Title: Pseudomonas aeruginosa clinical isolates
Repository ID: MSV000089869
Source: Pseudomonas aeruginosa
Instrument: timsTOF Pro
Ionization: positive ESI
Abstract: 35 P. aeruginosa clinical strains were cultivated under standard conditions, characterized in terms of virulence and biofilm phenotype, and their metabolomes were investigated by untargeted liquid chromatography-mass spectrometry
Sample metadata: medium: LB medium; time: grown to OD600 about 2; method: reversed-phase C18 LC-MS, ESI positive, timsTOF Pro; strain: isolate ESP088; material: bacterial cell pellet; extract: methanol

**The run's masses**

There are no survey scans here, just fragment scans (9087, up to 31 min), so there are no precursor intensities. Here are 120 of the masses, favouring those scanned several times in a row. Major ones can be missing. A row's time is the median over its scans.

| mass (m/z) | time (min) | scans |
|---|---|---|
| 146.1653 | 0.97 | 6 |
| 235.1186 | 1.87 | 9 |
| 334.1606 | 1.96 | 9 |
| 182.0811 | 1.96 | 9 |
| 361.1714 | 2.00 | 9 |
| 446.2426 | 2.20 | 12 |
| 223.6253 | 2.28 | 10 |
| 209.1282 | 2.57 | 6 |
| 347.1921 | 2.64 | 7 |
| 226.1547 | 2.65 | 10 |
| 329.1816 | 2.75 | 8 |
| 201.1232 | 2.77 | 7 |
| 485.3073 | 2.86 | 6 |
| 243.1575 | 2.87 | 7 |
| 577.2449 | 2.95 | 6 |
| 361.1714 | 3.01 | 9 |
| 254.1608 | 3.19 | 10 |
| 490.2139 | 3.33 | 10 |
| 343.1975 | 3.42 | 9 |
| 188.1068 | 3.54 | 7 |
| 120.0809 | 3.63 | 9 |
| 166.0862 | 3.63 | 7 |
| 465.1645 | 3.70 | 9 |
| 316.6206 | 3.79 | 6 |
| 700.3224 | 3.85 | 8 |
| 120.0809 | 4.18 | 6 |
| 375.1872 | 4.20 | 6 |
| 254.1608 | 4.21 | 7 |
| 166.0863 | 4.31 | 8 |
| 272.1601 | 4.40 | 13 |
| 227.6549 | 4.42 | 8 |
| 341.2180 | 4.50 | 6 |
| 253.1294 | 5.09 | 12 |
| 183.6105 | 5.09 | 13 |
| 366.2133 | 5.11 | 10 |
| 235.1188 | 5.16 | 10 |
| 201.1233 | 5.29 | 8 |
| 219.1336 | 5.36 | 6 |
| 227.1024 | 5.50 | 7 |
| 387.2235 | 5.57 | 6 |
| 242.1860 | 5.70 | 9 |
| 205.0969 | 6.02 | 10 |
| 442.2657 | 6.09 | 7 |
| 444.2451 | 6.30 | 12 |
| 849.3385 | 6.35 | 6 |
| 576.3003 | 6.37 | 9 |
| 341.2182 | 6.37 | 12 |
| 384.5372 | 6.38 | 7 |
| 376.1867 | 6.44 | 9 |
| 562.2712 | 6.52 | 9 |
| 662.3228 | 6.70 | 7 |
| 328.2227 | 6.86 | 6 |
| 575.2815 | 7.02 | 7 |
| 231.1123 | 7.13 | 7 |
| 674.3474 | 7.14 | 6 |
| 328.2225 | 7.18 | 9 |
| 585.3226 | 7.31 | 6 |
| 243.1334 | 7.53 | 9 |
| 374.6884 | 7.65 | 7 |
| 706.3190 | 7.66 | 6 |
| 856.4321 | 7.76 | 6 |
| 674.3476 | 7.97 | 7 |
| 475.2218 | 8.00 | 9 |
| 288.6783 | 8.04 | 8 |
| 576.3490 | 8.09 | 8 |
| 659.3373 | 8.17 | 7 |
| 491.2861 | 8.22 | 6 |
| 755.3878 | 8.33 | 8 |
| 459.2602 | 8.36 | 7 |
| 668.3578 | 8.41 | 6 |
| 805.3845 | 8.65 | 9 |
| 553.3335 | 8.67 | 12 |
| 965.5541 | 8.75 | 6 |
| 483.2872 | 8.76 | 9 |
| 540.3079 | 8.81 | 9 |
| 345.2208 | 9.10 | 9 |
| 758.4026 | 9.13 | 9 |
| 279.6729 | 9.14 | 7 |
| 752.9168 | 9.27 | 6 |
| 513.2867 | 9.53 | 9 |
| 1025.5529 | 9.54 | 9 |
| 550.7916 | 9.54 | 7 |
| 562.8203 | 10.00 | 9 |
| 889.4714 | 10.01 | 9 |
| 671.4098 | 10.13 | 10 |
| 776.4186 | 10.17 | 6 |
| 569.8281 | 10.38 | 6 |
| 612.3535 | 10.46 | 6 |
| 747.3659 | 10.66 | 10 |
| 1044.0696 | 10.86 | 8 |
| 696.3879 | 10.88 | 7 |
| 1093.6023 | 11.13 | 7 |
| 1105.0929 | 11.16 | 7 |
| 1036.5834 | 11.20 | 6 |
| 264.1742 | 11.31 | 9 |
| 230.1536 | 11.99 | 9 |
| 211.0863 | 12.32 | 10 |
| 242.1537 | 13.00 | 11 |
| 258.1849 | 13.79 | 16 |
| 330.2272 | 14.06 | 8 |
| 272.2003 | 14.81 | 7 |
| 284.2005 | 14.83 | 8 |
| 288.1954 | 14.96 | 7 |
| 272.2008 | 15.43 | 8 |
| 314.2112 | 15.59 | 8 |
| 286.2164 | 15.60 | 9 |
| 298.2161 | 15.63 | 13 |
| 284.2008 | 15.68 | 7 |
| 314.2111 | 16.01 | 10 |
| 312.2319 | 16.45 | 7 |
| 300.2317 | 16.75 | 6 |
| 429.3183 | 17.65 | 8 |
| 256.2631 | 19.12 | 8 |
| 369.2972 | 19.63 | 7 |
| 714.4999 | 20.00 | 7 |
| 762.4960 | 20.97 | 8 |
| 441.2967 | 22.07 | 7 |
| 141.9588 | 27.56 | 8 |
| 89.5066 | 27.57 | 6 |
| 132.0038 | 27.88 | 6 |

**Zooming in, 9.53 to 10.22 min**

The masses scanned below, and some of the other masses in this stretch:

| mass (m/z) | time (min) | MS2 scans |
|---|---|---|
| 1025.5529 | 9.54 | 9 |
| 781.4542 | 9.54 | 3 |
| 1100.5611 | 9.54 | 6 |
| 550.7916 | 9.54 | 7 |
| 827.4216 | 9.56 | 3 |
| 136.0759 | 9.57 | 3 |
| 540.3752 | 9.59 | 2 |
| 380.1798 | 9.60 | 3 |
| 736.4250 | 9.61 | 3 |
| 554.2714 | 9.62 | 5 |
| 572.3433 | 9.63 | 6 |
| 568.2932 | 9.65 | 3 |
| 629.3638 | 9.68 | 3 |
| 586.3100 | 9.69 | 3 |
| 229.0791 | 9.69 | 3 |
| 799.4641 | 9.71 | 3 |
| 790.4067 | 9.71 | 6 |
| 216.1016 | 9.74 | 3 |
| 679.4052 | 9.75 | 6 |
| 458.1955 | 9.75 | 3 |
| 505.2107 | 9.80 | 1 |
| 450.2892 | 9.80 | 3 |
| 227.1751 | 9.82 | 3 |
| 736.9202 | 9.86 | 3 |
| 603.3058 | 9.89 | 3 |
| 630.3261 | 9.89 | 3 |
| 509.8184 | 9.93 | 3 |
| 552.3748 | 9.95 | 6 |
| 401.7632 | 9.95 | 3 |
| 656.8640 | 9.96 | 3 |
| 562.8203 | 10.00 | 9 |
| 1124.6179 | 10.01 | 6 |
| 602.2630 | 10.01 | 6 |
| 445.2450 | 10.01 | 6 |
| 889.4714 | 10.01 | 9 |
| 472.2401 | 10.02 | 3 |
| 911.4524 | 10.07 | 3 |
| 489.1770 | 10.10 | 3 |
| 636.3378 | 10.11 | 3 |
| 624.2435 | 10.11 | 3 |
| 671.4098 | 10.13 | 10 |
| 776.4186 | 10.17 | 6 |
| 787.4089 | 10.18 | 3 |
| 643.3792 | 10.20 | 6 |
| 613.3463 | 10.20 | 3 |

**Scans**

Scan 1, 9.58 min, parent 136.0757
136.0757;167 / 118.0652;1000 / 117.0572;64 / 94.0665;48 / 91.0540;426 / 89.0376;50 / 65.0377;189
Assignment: The ion is C8H10NO+. Confidence 1.00. Class: Organooxygen compounds.
Fragment ions: 65.0377 C5H5+ (C3H5NO lost); 91.0540 C7H7+ (CH3NO lost); 118.0652 C8H8N+ (H2O lost); 136.0757 C8H10NO+ (precursor)

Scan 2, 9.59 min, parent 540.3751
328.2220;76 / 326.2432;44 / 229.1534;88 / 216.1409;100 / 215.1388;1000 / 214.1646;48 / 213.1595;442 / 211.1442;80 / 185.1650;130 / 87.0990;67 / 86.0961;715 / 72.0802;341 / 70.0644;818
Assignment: C27H50N5O6+; most likely C27H49N5O6 as [M+H]+. No structure assigned. Confidence 0.96.
Fragment ions: 70.0644 C4H8N+; 72.0802 C4H10N+; 86.0961 C5H12N+; 185.1650 C10H21N2O+; 211.1442 C11H19N2O2+; 213.1595 C11H21N2O2+; 215.1388 C10H19N2O3+; 326.2432 C17H32N3O3+; 328.2220 C16H30N3O4+

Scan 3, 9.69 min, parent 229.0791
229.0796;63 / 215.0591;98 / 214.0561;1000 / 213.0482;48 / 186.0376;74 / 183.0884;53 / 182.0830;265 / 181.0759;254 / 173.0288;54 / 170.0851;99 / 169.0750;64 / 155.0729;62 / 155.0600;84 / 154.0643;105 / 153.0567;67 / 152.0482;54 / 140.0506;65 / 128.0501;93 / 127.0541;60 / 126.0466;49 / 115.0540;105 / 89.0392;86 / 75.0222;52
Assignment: C13H13N2S+; most likely C13H12N2S as [M+H]+. No structure assigned. Confidence 0.95.
Fragment ions: 89.0392 C7H5+; 115.0540 C9H7+; 127.0541 C10H7+; 128.0501 C9H6N+; 154.0643 C11H8N+ (C2H5NS lost); 155.0600 C10H7N2+ (C3H6S lost); 181.0759 C12H9N2+ (CH4S lost); 182.0830 C12H10N2+•; 186.0376 C11H8NS+ (C2H5N lost); 213.0482 C12H9N2S+ (CH4 lost); 214.0561 C12H10N2S+•; 229.0796 C13H13N2S+ (precursor)
Candidates for C13H12N2S [M+H]+, with the chance of each: 0.23 1-methyl-4-methylthio-beta-carboline, CSc1cnc(C)c2[nH]c3ccccc3c12; 0.77 other

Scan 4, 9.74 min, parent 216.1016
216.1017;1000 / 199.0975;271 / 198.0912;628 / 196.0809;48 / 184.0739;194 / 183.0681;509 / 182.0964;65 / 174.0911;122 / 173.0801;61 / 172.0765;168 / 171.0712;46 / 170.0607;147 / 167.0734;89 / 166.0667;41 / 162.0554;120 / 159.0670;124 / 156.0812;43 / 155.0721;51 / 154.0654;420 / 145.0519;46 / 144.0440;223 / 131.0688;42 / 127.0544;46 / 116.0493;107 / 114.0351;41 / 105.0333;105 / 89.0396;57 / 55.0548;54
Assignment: Formula only (level 4): ion C13H14NO2+; adduct uncertain.
Fragment ions: 55.0548 C4H7+; 89.0396 C7H5+; 105.0333 C7H5O+; 116.0493 C8H6N+; 127.0544 C10H7+ (C3H7NO2 lost); 144.0440 C9H6NO+ (C4H8O lost); 154.0654 C11H8N+ (C2H6O2 lost); 156.0812 C11H10N+ (C2H4O2 lost); 159.0670 C10H9NO+•; 162.0554 C9H8NO2+ (C4H6 lost); 167.0734 C12H9N+•; 170.0607 C11H8NO+ (C2H6O lost); 172.0765 C11H10NO+ (C2H4O lost); 174.0911 C11H12NO+ (C2H2O lost); 183.0681 C12H9NO+•; 198.0912 C13H12NO+ (H2O lost); 216.1017 C13H14NO2+ (precursor)

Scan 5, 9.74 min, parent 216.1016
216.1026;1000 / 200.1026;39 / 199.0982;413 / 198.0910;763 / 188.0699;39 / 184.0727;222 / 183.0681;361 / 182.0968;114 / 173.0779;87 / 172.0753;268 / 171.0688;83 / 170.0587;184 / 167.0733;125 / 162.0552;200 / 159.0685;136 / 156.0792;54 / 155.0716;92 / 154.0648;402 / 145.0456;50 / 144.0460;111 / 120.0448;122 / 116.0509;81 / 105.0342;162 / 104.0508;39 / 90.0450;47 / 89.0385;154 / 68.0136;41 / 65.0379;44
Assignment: C13H14NO2+; most likely C13H13NO2 as [M+H]+. No structure assigned. Confidence 0.93.
Fragment ions: 65.0379 C5H5+; 68.0136 C3H2NO+; 89.0385 C7H5+; 105.0342 C7H5O+; 120.0448 C7H6NO+ (C6H8O lost); 154.0648 C11H8N+ (C2H6O2 lost); 159.0685 C10H9NO+•; 162.0552 C9H8NO2+ (C4H6 lost); 167.0733 C12H9N+•; 171.0688 C11H9NO+•; 172.0753 C11H10NO+ (C2H4O lost); 183.0681 C12H9NO+•; 188.0699 C11H10NO2+ (C2H4 lost); 198.0910 C13H12NO+ (H2O lost); 216.1026 C13H14NO2+ (precursor)

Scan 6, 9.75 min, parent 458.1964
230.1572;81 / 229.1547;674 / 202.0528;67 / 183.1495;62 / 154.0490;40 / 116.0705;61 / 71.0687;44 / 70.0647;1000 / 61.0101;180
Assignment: The ion is C20H32N3O7S+. Confidence 0.99. Class: Carboxylic acids and derivatives.
Fragment ions: 61.0101 C2H5S+; 70.0647 C4H8N+; 116.0705 C5H10NO2+; 154.0490 C7H8NO3+; 183.1495 C10H19N2O+; 229.1547 C11H21N2O3+

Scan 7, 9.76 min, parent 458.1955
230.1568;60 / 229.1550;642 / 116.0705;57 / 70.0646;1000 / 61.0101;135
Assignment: The ion is C20H32N3O7S+. Confidence 0.99. Class: Carboxylic acids and derivatives.
Fragment ions: 61.0101 C2H5S+; 70.0646 C4H8N+; 116.0705 C5H10NO2+; 229.1550 C11H21N2O3+

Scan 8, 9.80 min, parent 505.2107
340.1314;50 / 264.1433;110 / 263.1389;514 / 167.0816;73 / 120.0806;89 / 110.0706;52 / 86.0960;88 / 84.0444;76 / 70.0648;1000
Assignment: C24H33N4O6S+; most likely C24H32N4O6S as [M+H]+. No structure assigned. Confidence 0.90. Class: Carboxylic acids and derivatives.
Fragment ions: 70.0648 C4H8N+; 84.0444 C4H6NO+; 86.0960 C5H12N+; 110.0706 C5H8N3+; 120.0806 C8H10N+; 167.0816 C8H11N2O2+; 263.1389 C14H19N2O3+; 340.1314 C15H22N3O4S+

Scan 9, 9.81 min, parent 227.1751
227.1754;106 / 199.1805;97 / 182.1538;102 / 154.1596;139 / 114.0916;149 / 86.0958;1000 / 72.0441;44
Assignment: The ion is C12H23N2O2+. Confidence 1.00. Class: Carboxylic acids and derivatives.
Fragment ions: 72.0441 C3H6NO+; 86.0958 C5H12N+; 114.0916 C6H12NO+; 154.1596 C10H20N+ (C2H3NO2 lost); 182.1538 C11H20NO+ (CH3NO lost); 199.1805 C11H23N2O+ (CO lost); 227.1754 C12H23N2O2+ (precursor)

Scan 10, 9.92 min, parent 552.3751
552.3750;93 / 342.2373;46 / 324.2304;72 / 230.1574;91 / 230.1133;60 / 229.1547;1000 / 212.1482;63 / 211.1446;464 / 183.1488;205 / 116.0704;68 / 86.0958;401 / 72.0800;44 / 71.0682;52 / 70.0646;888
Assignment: C28H50N5O6+; most likely C28H49N5O6 as [M+H]+. No structure assigned. Confidence 0.93. Class: Carboxylic acids and derivatives.
Fragment ions: 70.0646 C4H8N+; 72.0800 C4H10N+; 86.0958 C5H12N+; 116.0704 C5H10NO2+; 183.1488 C10H19N2O+; 211.1446 C11H19N2O2+; 229.1547 C11H21N2O3+; 230.1133 C9H16N3O4+; 342.2373 C17H32N3O4+; 552.3750 C28H50N5O6+ (precursor)
Candidates for C28H49N5O6 [M+H]+, with the chance of each: 0.23 CC(C)CC(N)C(=O)N1CCCC1C(=O)NC(CC(C)C)C(=O)N1CCCC1C(=O)NC(CC(C)C)C(=O)O; 0.08 CCC(C)C(N)C(=O)N1CCCC1C(=O)NC(C(=O)N1CCCC1C(=O)NC(C(=O)O)C(C)CC)C(C)CC (in silico); 0.69 other

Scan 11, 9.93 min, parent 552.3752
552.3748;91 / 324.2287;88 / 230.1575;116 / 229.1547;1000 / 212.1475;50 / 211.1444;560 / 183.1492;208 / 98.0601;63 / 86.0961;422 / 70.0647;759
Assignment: C28H50N5O6+; most likely C28H49N5O6 as [M+H]+. No structure assigned. Confidence 0.93. Class: Carboxylic acids and derivatives.
Fragment ions: 70.0647 C4H8N+; 86.0961 C5H12N+; 98.0601 C5H8NO+; 183.1492 C10H19N2O+; 211.1444 C11H19N2O2+; 229.1547 C11H21N2O3+; 324.2287 C17H30N3O3+; 552.3748 C28H50N5O6+ (precursor)
Candidates for C28H49N5O6 [M+H]+, with the chance of each: 0.23 CC(C)CC(N)C(=O)N1CCCC1C(=O)NC(CC(C)C)C(=O)N1CCCC1C(=O)NC(CC(C)C)C(=O)O; 0.08 CCC(C)C(N)C(=O)N1CCCC1C(=O)NC(C(=O)N1CCCC1C(=O)NC(C(=O)O)C(C)CC)C(C)CC (in silico); 0.69 other

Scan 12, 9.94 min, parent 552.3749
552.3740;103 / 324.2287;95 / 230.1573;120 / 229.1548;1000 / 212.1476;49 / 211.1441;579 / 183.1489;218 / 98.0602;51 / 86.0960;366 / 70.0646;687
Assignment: C28H50N5O6+; most likely C28H49N5O6 as [M+H]+. No structure assigned. Confidence 0.93. Class: Carboxylic acids and derivatives.
Fragment ions: 70.0646 C4H8N+; 86.0960 C5H12N+; 98.0602 C5H8NO+; 183.1489 C10H19N2O+; 211.1441 C11H19N2O2+; 229.1548 C11H21N2O3+; 324.2287 C17H30N3O3+; 552.3740 C28H50N5O6+ (precursor)
Candidates for C28H49N5O6 [M+H]+, with the chance of each: 0.23 CC(C)CC(N)C(=O)N1CCCC1C(=O)NC(CC(C)C)C(=O)N1CCCC1C(=O)NC(CC(C)C)C(=O)O; 0.08 CCC(C)C(N)C(=O)N1CCCC1C(=O)NC(C(=O)N1CCCC1C(=O)NC(C(=O)O)C(C)CC)C(C)CC (in silico); 0.69 other

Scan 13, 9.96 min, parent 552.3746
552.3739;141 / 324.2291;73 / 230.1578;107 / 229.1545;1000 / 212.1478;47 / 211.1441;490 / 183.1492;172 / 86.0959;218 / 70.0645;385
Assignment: C28H50N5O6+; most likely C28H49N5O6 as [M+H]+. No structure assigned. Confidence 0.97. Class: Carboxylic acids and derivatives.
Fragment ions: 70.0645 C4H8N+; 86.0959 C5H12N+; 183.1492 C10H19N2O+; 211.1441 C11H19N2O2+; 229.1545 C11H21N2O3+; 324.2291 C17H30N3O3+; 552.3739 C28H50N5O6+ (precursor)
Candidates for C28H49N5O6 [M+H]+, with the chance of each: 0.33 CC(C)CC(N)C(=O)N1CCCC1C(=O)NC(CC(C)C)C(=O)N1CCCC1C(=O)NC(CC(C)C)C(=O)O; 0.10 CCC(C)C(N)C(=O)N1CCCC1C(=O)NC(C(=O)N1CCCC1C(=O)NC(C(=O)O)C(C)CC)C(C)CC (in silico); 0.57 other

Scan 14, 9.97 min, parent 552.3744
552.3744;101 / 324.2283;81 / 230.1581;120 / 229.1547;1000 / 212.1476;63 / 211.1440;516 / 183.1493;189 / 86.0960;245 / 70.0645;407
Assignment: C28H50N5O6+; most likely C28H49N5O6 as [M+H]+. No structure assigned. Confidence 0.97. Class: Carboxylic acids and derivatives.
Fragment ions: 70.0645 C4H8N+; 86.0960 C5H12N+; 183.1493 C10H19N2O+; 211.1440 C11H19N2O2+; 229.1547 C11H21N2O3+; 324.2283 C17H30N3O3+; 552.3744 C28H50N5O6+ (precursor)
Candidates for C28H49N5O6 [M+H]+, with the chance of each: 0.33 CC(C)CC(N)C(=O)N1CCCC1C(=O)NC(CC(C)C)C(=O)N1CCCC1C(=O)NC(CC(C)C)C(=O)O; 0.10 CCC(C)C(N)C(=O)N1CCCC1C(=O)NC(C(=O)N1CCCC1C(=O)NC(C(=O)O)C(C)CC)C(C)CC (in silico); 0.57 other

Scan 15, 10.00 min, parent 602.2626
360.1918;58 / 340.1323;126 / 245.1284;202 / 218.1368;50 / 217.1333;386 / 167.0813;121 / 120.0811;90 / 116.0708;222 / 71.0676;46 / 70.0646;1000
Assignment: C29H40N5O7S+; most likely C29H39N5O7S as [M+H]+. No structure assigned. Confidence 0.99. Class: Polypeptides.
Fragment ions: 70.0646 C4H8N+; 116.0708 C5H10NO2+; 120.0811 C8H10N+; 167.0813 C8H11N2O2+; 217.1333 C13H17N2O+; 245.1284 C14H17N2O2+; 340.1323 C15H22N3O4S+
Candidates for C29H39N5O7S [M+H]+, with the chance of each: 0.21 CSCCC(NC(=O)C1CCC(=O)N1)C(=O)N1CCCC1C(=O)NC(Cc1ccccc1)C(=O)N1CCCC1C(=O)O (in silico); 0.79 other

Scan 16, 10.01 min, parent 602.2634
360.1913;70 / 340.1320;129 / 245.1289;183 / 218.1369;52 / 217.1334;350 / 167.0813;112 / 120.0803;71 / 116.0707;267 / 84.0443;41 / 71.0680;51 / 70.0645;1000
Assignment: C29H40N5O7S+; most likely C29H39N5O7S as [M+H]+. No structure assigned. Confidence 0.99. Class: Polypeptides.
Fragment ions: 70.0645 C4H8N+; 84.0443 C4H6NO+; 116.0707 C5H10NO2+; 120.0803 C8H10N+; 167.0813 C8H11N2O2+; 217.1334 C13H17N2O+; 245.1289 C14H17N2O2+; 340.1320 C15H22N3O4S+
Candidates for C29H39N5O7S [M+H]+, with the chance of each: 0.21 CSCCC(NC(=O)C1CCC(=O)N1)C(=O)N1CCCC1C(=O)NC(Cc1ccccc1)C(=O)N1CCCC1C(=O)O (in silico); 0.79 other

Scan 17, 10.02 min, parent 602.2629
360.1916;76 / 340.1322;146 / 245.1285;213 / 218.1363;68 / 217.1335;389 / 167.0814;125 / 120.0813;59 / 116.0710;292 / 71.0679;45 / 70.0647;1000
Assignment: C29H40N5O7S+; most likely C29H39N5O7S as [M+H]+. No structure assigned. Confidence 0.99. Class: Polypeptides.
Fragment ions: 70.0647 C4H8N+; 116.0710 C5H10NO2+; 120.0813 C8H10N+; 167.0814 C8H11N2O2+; 217.1335 C13H17N2O+; 245.1285 C14H17N2O2+; 340.1322 C15H22N3O4S+
Candidates for C29H39N5O7S [M+H]+, with the chance of each: 0.21 CSCCC(NC(=O)C1CCC(=O)N1)C(=O)N1CCCC1C(=O)NC(Cc1ccccc1)C(=O)N1CCCC1C(=O)O (in silico); 0.79 other

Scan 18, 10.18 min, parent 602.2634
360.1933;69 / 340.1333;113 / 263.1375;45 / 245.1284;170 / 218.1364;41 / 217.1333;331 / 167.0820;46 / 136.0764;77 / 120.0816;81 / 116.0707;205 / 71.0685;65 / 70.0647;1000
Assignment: C29H40N5O7S+; most likely C29H39N5O7S as [M+H]+. No structure assigned. Confidence 0.96. Class: Polypeptides.
Fragment ions: 70.0647 C4H8N+; 116.0707 C5H10NO2+; 120.0816 C8H10N+; 136.0764 C8H10NO+; 167.0820 C8H11N2O2+; 217.1333 C13H17N2O+; 245.1284 C14H17N2O2+; 340.1333 C15H22N3O4S+
Candidates for C29H39N5O7S [M+H]+, with the chance of each: 0.21 CSCCC(NC(=O)C1CCC(=O)N1)C(=O)N1CCCC1C(=O)NC(Cc1ccccc1)C(=O)N1CCCC1C(=O)O (in silico); 0.79 other

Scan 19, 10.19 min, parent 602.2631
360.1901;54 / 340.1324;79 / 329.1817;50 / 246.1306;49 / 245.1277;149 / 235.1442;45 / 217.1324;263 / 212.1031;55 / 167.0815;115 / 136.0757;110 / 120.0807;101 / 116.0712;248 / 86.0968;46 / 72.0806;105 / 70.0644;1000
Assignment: C29H40N5O7S+; most likely C29H39N5O7S as [M+H]+. No structure assigned. Confidence 0.95. Class: Polypeptides.
Fragment ions: 70.0644 C4H8N+; 72.0806 C4H10N+; 86.0968 C5H12N+; 116.0712 C5H10NO2+; 120.0807 C8H10N+; 136.0757 C8H10NO+; 167.0815 C8H11N2O2+; 212.1031 C9H14N3O3+; 217.1324 C11H15N5+•; 235.1442 C13H19N2O2+; 245.1277 C14H17N2O2+; 329.1817 C14H25N4O5+; 340.1324 C15H22N3O4S+; 360.1901 C11H30N5O6S+
Candidates for C29H39N5O7S [M+H]+, with the chance of each: 0.21 CSCCC(NC(=O)C1CCC(=O)N1)C(=O)N1CCCC1C(=O)NC(Cc1ccccc1)C(=O)N1CCCC1C(=O)O (in silico); 0.79 other

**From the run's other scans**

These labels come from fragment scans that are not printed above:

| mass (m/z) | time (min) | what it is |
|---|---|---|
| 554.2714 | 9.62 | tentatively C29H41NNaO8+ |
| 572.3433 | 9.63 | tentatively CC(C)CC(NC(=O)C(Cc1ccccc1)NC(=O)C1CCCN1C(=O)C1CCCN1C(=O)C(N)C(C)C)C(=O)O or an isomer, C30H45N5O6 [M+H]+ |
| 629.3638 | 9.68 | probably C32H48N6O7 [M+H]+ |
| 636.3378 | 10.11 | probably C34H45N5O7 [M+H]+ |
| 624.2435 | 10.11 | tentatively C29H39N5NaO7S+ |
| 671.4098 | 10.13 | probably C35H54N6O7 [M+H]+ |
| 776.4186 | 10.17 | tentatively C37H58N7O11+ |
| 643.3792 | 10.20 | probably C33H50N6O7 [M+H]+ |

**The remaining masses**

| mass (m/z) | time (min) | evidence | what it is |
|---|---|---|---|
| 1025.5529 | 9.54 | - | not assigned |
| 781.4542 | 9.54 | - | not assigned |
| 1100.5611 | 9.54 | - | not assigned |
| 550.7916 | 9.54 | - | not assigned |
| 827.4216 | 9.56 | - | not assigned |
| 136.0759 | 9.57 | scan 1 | C8H10NO+ |
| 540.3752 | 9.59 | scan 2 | probably C27H49N5O6 [M+H]+ |
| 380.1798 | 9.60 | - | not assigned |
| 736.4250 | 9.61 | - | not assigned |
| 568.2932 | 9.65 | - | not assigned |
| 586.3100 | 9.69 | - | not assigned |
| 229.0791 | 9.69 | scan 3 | probably C13H12N2S [M+H]+ |
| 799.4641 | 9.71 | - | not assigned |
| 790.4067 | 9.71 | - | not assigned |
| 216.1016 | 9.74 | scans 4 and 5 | probably C13H13NO2 [M+H]+ |
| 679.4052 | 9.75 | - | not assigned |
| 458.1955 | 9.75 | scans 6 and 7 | C20H32N3O7S+ |
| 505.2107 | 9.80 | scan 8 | probably C24H32N4O6S [M+H]+ |
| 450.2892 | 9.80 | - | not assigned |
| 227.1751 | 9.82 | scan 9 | C12H23N2O2+ |
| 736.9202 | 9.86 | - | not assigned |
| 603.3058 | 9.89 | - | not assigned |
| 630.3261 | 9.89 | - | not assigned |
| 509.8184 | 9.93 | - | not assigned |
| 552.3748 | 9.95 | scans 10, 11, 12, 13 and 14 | probably C28H49N5O6 [M+H]+ |
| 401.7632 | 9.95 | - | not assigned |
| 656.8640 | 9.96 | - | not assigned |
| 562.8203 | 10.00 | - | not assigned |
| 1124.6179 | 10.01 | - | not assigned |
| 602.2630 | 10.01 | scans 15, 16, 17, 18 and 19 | probably C29H39N5O7S [M+H]+ |
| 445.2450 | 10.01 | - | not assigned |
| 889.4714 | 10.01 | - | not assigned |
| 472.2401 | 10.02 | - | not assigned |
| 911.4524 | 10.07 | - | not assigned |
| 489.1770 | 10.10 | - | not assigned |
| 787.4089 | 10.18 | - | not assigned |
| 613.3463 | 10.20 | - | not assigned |